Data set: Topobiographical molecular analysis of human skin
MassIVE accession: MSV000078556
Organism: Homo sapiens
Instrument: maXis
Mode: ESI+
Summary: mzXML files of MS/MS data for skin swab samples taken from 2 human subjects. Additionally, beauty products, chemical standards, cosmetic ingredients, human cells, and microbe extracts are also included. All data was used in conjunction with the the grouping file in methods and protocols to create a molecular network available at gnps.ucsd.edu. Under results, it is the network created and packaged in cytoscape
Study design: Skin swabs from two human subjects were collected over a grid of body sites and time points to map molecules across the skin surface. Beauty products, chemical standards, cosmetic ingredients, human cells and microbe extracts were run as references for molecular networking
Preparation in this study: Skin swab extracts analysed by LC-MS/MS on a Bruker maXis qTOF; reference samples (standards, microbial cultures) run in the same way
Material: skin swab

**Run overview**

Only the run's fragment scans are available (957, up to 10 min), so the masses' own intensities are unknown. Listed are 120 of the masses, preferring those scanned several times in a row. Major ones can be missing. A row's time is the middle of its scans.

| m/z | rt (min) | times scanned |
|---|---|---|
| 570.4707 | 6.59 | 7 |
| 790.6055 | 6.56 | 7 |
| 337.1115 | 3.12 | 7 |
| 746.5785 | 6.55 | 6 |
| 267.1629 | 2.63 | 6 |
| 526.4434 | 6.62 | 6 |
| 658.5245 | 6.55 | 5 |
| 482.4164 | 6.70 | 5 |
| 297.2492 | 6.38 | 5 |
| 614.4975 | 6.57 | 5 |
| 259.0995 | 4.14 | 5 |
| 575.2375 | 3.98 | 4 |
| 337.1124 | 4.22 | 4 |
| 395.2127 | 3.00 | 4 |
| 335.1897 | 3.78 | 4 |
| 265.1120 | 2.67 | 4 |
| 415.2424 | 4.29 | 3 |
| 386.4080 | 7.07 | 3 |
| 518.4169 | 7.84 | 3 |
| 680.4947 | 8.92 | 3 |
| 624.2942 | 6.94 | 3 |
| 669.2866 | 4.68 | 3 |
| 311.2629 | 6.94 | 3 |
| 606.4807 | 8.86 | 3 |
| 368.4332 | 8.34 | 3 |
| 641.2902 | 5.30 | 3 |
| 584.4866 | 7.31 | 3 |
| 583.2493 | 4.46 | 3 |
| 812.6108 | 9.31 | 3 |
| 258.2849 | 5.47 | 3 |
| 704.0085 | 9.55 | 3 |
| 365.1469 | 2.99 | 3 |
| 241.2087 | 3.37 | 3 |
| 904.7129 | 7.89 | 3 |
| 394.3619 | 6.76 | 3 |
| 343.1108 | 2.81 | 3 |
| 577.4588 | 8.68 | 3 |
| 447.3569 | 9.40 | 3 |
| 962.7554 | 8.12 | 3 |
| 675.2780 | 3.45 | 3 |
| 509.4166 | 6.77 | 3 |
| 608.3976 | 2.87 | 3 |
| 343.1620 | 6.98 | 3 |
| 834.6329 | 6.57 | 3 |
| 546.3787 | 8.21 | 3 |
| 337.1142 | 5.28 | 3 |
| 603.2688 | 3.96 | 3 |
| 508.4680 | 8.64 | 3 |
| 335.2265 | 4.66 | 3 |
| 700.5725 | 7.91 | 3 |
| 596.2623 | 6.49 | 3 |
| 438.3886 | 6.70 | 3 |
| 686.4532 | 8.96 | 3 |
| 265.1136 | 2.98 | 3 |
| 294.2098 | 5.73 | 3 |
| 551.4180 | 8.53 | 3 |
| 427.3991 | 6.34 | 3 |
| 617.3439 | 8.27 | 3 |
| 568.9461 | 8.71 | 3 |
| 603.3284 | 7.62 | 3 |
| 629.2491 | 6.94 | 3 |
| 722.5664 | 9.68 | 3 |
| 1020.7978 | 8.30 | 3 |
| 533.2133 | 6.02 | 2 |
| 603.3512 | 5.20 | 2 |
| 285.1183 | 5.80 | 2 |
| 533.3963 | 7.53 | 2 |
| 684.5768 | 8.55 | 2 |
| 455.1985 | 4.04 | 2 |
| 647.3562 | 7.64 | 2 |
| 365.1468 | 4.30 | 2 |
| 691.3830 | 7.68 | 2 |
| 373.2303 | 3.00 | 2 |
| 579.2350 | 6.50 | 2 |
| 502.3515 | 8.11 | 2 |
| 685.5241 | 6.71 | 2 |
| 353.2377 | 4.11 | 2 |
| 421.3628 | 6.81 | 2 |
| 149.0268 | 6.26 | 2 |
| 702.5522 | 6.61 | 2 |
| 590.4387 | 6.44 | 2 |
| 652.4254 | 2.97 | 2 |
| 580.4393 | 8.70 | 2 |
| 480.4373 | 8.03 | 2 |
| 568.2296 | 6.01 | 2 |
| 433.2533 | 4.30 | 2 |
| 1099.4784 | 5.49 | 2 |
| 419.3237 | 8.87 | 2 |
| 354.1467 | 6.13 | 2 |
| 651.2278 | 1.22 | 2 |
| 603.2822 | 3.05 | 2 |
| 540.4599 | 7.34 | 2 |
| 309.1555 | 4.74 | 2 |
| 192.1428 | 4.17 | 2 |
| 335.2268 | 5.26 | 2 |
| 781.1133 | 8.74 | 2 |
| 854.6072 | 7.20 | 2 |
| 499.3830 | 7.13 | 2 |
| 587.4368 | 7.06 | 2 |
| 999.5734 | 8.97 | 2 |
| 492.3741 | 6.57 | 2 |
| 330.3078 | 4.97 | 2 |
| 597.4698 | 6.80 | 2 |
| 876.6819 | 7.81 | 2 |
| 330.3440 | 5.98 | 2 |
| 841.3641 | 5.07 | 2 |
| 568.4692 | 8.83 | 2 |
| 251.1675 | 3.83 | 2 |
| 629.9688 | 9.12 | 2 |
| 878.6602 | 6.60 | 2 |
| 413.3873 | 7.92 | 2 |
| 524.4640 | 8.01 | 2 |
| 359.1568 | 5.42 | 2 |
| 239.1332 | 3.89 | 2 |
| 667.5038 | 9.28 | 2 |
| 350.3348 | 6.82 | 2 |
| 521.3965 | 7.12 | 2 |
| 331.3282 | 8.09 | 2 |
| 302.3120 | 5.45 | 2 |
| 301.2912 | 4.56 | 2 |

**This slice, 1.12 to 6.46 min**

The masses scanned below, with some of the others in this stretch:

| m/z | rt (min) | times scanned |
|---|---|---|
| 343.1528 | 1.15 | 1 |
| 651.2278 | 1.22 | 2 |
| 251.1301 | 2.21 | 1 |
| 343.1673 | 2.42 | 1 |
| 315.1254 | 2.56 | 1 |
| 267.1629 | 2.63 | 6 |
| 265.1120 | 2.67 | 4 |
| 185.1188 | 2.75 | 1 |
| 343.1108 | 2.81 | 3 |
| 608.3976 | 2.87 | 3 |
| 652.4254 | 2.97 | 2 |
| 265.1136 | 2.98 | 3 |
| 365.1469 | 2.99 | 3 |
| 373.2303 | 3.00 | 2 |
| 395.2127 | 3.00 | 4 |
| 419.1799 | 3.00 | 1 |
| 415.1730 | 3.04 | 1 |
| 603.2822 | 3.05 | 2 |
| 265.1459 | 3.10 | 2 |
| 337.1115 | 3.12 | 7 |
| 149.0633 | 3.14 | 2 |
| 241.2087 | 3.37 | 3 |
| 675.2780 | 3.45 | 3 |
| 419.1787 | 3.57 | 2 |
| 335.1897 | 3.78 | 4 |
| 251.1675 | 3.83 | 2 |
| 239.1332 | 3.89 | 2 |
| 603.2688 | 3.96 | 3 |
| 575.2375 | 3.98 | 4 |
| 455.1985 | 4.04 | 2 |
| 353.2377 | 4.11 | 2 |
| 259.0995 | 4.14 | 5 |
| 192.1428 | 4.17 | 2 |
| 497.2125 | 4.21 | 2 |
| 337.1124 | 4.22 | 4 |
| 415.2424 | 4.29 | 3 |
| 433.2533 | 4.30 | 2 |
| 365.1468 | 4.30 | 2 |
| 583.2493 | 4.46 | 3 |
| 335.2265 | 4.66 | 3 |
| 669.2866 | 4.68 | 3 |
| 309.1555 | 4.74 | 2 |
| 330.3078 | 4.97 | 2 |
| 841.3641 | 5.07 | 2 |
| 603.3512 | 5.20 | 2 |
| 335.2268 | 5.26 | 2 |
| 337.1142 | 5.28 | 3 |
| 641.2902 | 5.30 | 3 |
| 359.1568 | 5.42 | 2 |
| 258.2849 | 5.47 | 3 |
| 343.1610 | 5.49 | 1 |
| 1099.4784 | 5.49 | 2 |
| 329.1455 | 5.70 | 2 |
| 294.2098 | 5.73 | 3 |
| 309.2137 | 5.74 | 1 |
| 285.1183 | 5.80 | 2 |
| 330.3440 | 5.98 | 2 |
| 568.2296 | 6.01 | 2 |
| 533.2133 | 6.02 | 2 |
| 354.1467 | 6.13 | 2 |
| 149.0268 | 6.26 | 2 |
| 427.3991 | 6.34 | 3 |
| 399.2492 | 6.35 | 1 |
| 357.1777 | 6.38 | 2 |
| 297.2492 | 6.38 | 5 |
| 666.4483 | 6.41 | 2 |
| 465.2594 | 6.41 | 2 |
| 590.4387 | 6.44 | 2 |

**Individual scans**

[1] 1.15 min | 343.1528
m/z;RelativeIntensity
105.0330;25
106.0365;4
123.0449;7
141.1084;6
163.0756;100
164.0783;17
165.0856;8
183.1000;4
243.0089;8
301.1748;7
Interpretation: Likely Di(propylene glycol) dibenzoate, CC(COCC(C)OC(=O)c1ccccc1)OC(=O)c1ccccc1 or a close isomer (C20H22O5, [M+H]+). (p = 0.83). Class: Benzene and substituted derivatives.
Candidates for C20H22O5 [M+H]+, with the chance of each:
  Di(propylene glycol) dibenzoate, CC(COCC(C)OC(=O)c1ccccc1)OC(=O)c1ccccc1 (30%)
  2-(2-benzoyloxypropoxy)propyl benzoate, CC(COC(=O)c1ccccc1)OCC(C)OC(=O)c1ccccc1 (11%)
  3-(3-benzoyloxypropoxy)propyl benzoate, O=C(OCCCOCCCOC(=O)c1ccccc1)c1ccccc1 (10%)
  2-(1-benzoyloxypropan-2-yloxy)propyl benzoate, CC(COC(=O)c1ccccc1)OC(C)COC(=O)c1ccccc1 (9%)
  other (40%)
Assigned peaks:
  183.1000 C10H15O3+
  163.0756 C10H11O2+
  123.0449 C7H7O2+
  105.0330 C7H5O+

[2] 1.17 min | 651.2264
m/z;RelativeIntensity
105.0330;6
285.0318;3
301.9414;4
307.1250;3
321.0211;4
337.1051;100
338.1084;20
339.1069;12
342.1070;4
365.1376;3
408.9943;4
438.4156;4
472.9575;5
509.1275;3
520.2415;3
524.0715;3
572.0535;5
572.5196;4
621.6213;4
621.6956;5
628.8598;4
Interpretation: Ion formula probably C36H36NaO10+. (p = 0.83).
Assigned peaks:
  105.0330 C7H5O+

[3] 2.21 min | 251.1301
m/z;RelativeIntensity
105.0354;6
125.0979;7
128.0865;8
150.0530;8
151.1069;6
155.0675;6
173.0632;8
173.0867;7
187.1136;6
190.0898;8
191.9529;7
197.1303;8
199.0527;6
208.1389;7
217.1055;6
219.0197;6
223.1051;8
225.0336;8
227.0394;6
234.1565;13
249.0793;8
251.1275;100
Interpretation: Ion formula probably C14H19O4+. May be an in-source fragment.

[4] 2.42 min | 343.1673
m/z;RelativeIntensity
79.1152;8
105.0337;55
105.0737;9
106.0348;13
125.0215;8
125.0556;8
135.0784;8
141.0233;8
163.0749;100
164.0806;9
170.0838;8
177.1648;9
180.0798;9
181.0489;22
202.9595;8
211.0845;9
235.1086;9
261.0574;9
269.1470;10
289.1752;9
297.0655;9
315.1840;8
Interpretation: Ion formula probably C19H23N2O4+. This scan alone may not settle the call. (p = 0.65).
Assigned peaks:
  211.0845 C13H11N2O+
  181.0489 C9H9O4+
  180.0798 C13H10N+
  163.0749 C10H11O2+
  135.0784 C9H11O+
  125.0556 C2H9N2O4+
  125.0215 C6H5O3+
  105.0337 C7H5O+

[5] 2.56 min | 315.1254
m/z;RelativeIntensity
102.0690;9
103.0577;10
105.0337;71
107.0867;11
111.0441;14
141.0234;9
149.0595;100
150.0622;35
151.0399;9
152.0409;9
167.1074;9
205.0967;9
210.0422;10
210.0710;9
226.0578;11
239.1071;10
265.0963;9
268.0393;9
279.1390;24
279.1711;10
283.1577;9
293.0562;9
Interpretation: Tentatively Diethylene glycol dibenzoate, O=C(OCCOCCOC(=O)c1ccccc1)c1ccccc1 or a related isomer (C18H18O5, [M+H]+). (p = 0.58).
Candidates for C18H18O5 [M+H]+, with the chance of each:
  Diethylene glycol dibenzoate, O=C(OCCOCCOC(=O)c1ccccc1)c1ccccc1 (43%)
  other (57%)
Assigned peaks:
  239.1071 C16H15O2+ loss of C2H4O3
  167.1074 C10H15O2+
  151.0399 C8H7O3+
  149.0595 C9H9O2+
  111.0441 C6H7O2+
  107.0867 C8H11+
  105.0337 C7H5O+

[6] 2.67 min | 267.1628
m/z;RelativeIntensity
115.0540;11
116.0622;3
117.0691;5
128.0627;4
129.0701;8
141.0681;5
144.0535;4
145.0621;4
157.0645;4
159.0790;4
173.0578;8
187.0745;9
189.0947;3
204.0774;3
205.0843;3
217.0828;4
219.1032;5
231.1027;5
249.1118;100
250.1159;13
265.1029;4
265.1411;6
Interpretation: Reads as metal adduct ion. (p = 0.56)

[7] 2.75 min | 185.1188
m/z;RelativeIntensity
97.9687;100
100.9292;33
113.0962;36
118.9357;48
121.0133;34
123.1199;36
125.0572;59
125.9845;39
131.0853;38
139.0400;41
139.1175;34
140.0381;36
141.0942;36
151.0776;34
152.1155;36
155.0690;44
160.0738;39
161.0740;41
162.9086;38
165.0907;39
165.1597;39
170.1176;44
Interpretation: Ion formula probably C10H17O3+. This scan alone may not settle the call.

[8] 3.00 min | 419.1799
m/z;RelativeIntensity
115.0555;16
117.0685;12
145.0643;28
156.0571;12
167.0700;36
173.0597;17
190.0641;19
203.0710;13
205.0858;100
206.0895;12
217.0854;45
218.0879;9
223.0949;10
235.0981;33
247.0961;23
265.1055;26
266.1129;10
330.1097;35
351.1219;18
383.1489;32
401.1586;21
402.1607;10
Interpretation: Reads as metal adduct ion. (p = 0.55)

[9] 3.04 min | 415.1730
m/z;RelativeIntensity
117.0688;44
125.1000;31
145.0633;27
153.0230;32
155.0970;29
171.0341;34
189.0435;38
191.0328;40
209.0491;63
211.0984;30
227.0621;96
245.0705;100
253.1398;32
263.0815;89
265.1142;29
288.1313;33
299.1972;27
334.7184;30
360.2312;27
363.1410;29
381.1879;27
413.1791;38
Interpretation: Ion formula probably C18H32KO8+. Another ion of the same compound would help confirm this. Much of the strong signal is not assigned to this ion.

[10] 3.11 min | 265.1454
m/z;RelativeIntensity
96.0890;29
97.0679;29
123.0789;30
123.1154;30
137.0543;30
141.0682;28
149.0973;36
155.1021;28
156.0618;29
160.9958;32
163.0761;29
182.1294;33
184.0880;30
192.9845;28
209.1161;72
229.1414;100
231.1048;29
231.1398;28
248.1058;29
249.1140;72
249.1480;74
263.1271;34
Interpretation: Ion formula probably C15H21O4+. This scan alone may not settle the call.

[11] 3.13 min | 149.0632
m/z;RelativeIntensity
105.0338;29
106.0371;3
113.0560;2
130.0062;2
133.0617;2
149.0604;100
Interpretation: Ion formula probably C6H13O2S+.

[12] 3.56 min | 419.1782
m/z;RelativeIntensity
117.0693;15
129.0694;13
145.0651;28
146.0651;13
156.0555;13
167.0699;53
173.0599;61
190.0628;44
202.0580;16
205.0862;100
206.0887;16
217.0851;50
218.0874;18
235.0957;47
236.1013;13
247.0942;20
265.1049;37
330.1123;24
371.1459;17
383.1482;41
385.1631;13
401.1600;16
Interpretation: Reads as metal adduct ion. (p = 0.55)

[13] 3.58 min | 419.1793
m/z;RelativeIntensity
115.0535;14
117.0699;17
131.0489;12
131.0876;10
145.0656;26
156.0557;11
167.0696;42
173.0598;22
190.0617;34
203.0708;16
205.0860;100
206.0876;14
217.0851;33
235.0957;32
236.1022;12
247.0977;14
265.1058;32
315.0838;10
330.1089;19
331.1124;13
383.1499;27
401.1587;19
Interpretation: Reads as metal adduct ion. (p = 0.55)

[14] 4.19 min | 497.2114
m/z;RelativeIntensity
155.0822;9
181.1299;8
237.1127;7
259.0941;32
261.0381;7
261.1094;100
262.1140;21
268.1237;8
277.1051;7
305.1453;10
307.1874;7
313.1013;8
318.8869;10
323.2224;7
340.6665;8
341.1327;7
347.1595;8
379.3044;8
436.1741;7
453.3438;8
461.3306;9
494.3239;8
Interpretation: Ion formula probably C26H34NaO8+. This scan alone may not settle the call. (p = 0.73).
Assigned peaks:
  323.2224 C19H31O4+
  313.1013 C16H18NaO5+
  237.1127 C13H17O4+

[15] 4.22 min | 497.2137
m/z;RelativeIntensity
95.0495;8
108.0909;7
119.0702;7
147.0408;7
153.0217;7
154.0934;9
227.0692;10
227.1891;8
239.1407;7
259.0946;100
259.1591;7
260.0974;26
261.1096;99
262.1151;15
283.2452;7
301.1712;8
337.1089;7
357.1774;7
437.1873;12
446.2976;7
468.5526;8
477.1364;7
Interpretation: Ion formula probably C26H34NaO8+. (p = 0.58).
Assigned peaks:
  437.1873 C24H30NaO6+ loss of C2H4O2
  357.1774 C23H26NaO2+
  147.0408 C7H8NaO2+
  119.0702 C5H11O3+
  95.0495 C6H7O+

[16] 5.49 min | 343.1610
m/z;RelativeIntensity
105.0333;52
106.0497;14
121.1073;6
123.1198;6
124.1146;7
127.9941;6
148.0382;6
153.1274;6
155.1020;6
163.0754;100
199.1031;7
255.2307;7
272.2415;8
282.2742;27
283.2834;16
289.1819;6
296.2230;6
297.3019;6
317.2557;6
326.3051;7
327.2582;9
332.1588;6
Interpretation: Ion formula probably C19H23N2O4+. This scan alone may not settle the call. (p = 0.78).
Assigned peaks:
  163.0754 C10H11O2+
  153.1274 C10H17O+
  148.0382 C8H6NO2+
  106.0497 C3H8NO3+
  105.0333 C7H5O+

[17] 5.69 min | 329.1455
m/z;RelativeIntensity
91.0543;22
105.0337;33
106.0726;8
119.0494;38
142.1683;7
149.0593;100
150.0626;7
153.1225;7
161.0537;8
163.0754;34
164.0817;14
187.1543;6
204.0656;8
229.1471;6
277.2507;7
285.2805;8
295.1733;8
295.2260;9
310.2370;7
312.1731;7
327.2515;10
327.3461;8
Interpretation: Ion formula probably C18H21N2O4+. This scan alone may not settle the call. (p = 0.70).
Assigned peaks:
  204.0656 C11H10NO3+
  163.0754 C10H11O2+
  161.0537 C5H9N2O4+
  149.0593 C9H9O2+
  119.0494 C8H7O+
  105.0337 C7H5O+
  91.0543 C7H7+

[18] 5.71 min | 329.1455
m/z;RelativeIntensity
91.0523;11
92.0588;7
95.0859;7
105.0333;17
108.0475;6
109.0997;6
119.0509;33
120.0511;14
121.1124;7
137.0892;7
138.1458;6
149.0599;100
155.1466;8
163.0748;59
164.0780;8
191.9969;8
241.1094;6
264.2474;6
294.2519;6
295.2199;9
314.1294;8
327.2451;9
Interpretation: Ion formula probably C18H21N2O4+. This scan alone may not settle the call. (p = 0.74).
Assigned peaks:
  163.0748 C10H11O2+
  149.0599 C9H9O2+
  109.0997 C8H13+
  105.0333 C7H5O+
  95.0859 C7H11+
  91.0523 C7H7+

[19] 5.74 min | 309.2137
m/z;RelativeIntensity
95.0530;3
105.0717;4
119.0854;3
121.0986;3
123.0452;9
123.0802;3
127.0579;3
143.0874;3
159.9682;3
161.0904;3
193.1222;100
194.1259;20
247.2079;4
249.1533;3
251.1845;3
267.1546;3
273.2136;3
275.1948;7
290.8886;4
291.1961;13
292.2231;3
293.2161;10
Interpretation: Ion formula probably C17H29N2O3+. This scan alone may not settle the call. (p = 0.73).
Assigned peaks:
  193.1222 C12H17O2+
  123.0452 C7H7O2+

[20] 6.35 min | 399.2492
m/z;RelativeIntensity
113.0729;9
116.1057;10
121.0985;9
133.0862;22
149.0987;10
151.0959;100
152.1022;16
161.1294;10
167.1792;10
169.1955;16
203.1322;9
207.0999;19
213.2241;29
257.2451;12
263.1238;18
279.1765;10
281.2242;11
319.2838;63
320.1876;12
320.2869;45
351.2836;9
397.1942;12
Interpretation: Tentatively Tri(butoxyethyl)phosphate, CCCCOCCOP(=O)(OCCOCCCC)OCCOCCCC or a related isomer (C18H39O7P, [M+H]+). This scan alone may not settle the call. (p = 0.65).
Candidates for C18H39O7P [M+H]+, with the chance of each:
  Tri(butoxyethyl)phosphate, CCCCOCCOP(=O)(OCCOCCCC)OCCOCCCC (30%)
  tris[1-(2-methylpropoxy)ethyl] phosphate, CC(C)COC(C)OP(=O)(OC(C)OCC(C)C)OC(C)OCC(C)C (6%)
  tris(1-propoxypropyl) phosphate, CCCOC(CC)OP(=O)(OC(CC)OCCC)OC(CC)OCCC (3%)
  other (61%)
Assigned peaks:
  319.2838 C18H39O4+ loss of HPO3
  281.2242 C14H34O3P+
  257.2451 C16H33O2+
  207.0999 C12H15O3+
  169.1955 C12H25+
  167.1792 C12H23+
  151.0959 C6H15O4+
  133.0862 C6H13O3+

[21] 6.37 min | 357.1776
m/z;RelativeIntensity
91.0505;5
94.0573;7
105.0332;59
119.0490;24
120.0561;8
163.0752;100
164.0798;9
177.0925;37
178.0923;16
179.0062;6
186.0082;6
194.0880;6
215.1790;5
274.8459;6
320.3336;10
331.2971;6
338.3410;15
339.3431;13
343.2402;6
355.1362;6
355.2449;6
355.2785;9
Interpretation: Ion formula probably C20H25N2O4+. This scan alone may not settle the call. (p = 0.73).
Assigned peaks:
  215.1790 C16H23+
  163.0752 C10H11O2+
  119.0490 C8H7O+
  105.0332 C7H5O+
  91.0505 C2H7N2O2+

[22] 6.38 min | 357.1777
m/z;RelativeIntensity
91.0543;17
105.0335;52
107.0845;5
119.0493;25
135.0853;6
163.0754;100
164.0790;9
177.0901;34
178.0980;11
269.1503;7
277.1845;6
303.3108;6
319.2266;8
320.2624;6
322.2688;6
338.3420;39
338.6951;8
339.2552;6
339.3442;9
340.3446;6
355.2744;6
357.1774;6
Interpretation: Ion formula probably C20H25N2O4+. This scan alone may not settle the call. (p = 0.73).
Assigned peaks:
  357.1774 C20H25N2O4+ (precursor)
  177.0901 C11H13O2+
  163.0754 C10H11O2+
  119.0493 C8H7O+
  107.0845 C8H11+
  105.0335 C7H5O+
  91.0543 C7H7+

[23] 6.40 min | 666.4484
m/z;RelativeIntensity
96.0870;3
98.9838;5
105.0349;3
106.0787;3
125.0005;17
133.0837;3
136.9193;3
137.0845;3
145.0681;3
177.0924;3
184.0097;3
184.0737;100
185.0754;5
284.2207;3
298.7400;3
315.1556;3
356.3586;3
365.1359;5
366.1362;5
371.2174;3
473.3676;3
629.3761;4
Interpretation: Ion formula probably C37H65NO7P+.
Assigned peaks:
  125.0005 C2H6O4P+
  98.9838 H4O4P+

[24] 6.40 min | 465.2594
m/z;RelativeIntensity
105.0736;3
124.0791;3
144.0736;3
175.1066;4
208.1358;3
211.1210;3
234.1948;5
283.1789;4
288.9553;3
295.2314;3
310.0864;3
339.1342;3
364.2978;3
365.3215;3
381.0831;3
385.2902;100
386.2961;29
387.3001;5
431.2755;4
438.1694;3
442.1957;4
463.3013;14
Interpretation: Ion formula probably C20H43NaO8P+. Another ion of the same compound would help confirm this. (p = 0.63).
Assigned peaks:
  385.2902 C20H42NaO5+ loss of HPO3

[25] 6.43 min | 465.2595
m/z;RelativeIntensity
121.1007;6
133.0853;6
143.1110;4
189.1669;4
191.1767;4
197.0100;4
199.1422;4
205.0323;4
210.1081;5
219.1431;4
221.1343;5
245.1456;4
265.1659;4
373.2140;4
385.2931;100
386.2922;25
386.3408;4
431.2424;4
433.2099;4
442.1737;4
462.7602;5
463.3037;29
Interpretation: Ion formula probably C20H43NaO8P+. Another ion of the same compound would help confirm this. (p = 0.71).
Assigned peaks:
  385.2931 C20H42NaO5+ loss of HPO3
  133.0853 C6H13O3+
  121.1007 C9H13+

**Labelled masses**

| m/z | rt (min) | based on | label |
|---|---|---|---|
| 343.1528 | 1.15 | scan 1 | likely Di(propylene glycol) dibenzoate or an isomer, C20H22O5 [M+H]+, usually a lab contaminant |
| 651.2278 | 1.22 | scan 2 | tentatively C36H36NaO10+ |
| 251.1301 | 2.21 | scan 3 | tentatively C14H19O4+ |
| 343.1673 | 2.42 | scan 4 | tentatively C19H23N2O4+ |
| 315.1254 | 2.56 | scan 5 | tentatively Diethylene glycol dibenzoate or an isomer, C18H18O5 [M+H]+, usually a lab contaminant |
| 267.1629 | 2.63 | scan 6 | probably a metal adduct ion |
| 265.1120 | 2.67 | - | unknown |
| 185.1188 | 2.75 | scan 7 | tentatively C10H17O3+ |
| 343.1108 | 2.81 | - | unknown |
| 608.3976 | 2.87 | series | probably an ethoxylated polymer, in a series with steps of C2H4O |
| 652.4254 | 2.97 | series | probably an ethoxylated polymer, in a series with steps of C2H4O |
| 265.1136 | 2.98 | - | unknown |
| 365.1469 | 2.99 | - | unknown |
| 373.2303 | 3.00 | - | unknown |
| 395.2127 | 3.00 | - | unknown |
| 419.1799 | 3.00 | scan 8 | probably a metal adduct ion |
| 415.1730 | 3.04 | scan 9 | tentatively C18H32KO8+ (the spectrum may be mixed) |
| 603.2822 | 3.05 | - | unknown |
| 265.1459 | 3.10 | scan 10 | tentatively C15H21O4+ |
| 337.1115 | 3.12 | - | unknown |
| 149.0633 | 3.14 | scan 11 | tentatively C6H13O2S+ |
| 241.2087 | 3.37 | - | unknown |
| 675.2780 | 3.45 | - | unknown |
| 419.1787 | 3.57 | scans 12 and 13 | probably a metal adduct ion |
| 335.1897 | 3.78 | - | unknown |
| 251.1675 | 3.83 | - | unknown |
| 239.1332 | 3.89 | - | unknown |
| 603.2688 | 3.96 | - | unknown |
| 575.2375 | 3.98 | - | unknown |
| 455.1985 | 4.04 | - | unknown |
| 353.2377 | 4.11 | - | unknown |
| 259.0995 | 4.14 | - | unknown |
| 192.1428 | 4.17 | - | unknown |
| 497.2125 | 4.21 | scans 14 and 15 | tentatively C26H34NaO8+ |
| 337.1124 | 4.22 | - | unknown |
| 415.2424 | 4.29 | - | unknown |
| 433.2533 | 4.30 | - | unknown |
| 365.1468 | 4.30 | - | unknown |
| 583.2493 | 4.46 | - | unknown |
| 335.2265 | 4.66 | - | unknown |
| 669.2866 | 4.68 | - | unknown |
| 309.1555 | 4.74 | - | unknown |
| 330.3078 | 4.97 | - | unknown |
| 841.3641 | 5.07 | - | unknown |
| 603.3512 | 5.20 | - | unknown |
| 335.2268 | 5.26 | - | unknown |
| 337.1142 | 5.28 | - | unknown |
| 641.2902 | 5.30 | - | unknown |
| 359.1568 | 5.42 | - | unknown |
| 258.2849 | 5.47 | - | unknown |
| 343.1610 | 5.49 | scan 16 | tentatively C19H23N2O4+ |
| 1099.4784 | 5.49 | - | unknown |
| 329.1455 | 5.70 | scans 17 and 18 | tentatively C18H21N2O4+ |
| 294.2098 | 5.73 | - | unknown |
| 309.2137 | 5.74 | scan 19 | tentatively C17H29N2O3+ |
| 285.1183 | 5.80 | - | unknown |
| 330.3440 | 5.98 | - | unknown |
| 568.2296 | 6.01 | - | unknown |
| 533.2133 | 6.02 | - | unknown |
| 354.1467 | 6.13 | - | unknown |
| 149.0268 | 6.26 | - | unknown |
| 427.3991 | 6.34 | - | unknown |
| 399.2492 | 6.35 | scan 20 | tentatively Tri(butoxyethyl)phosphate or an isomer, C18H39O7P [M+H]+, usually a lab contaminant |
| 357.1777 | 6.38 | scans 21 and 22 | tentatively C20H25N2O4+ |
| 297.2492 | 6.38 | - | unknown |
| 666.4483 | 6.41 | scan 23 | tentatively C37H65NO7P+ |
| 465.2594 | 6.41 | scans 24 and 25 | tentatively C20H43NaO8P+ |
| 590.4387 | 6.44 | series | probably an ethoxylated polymer, in a series with steps of C2H4O |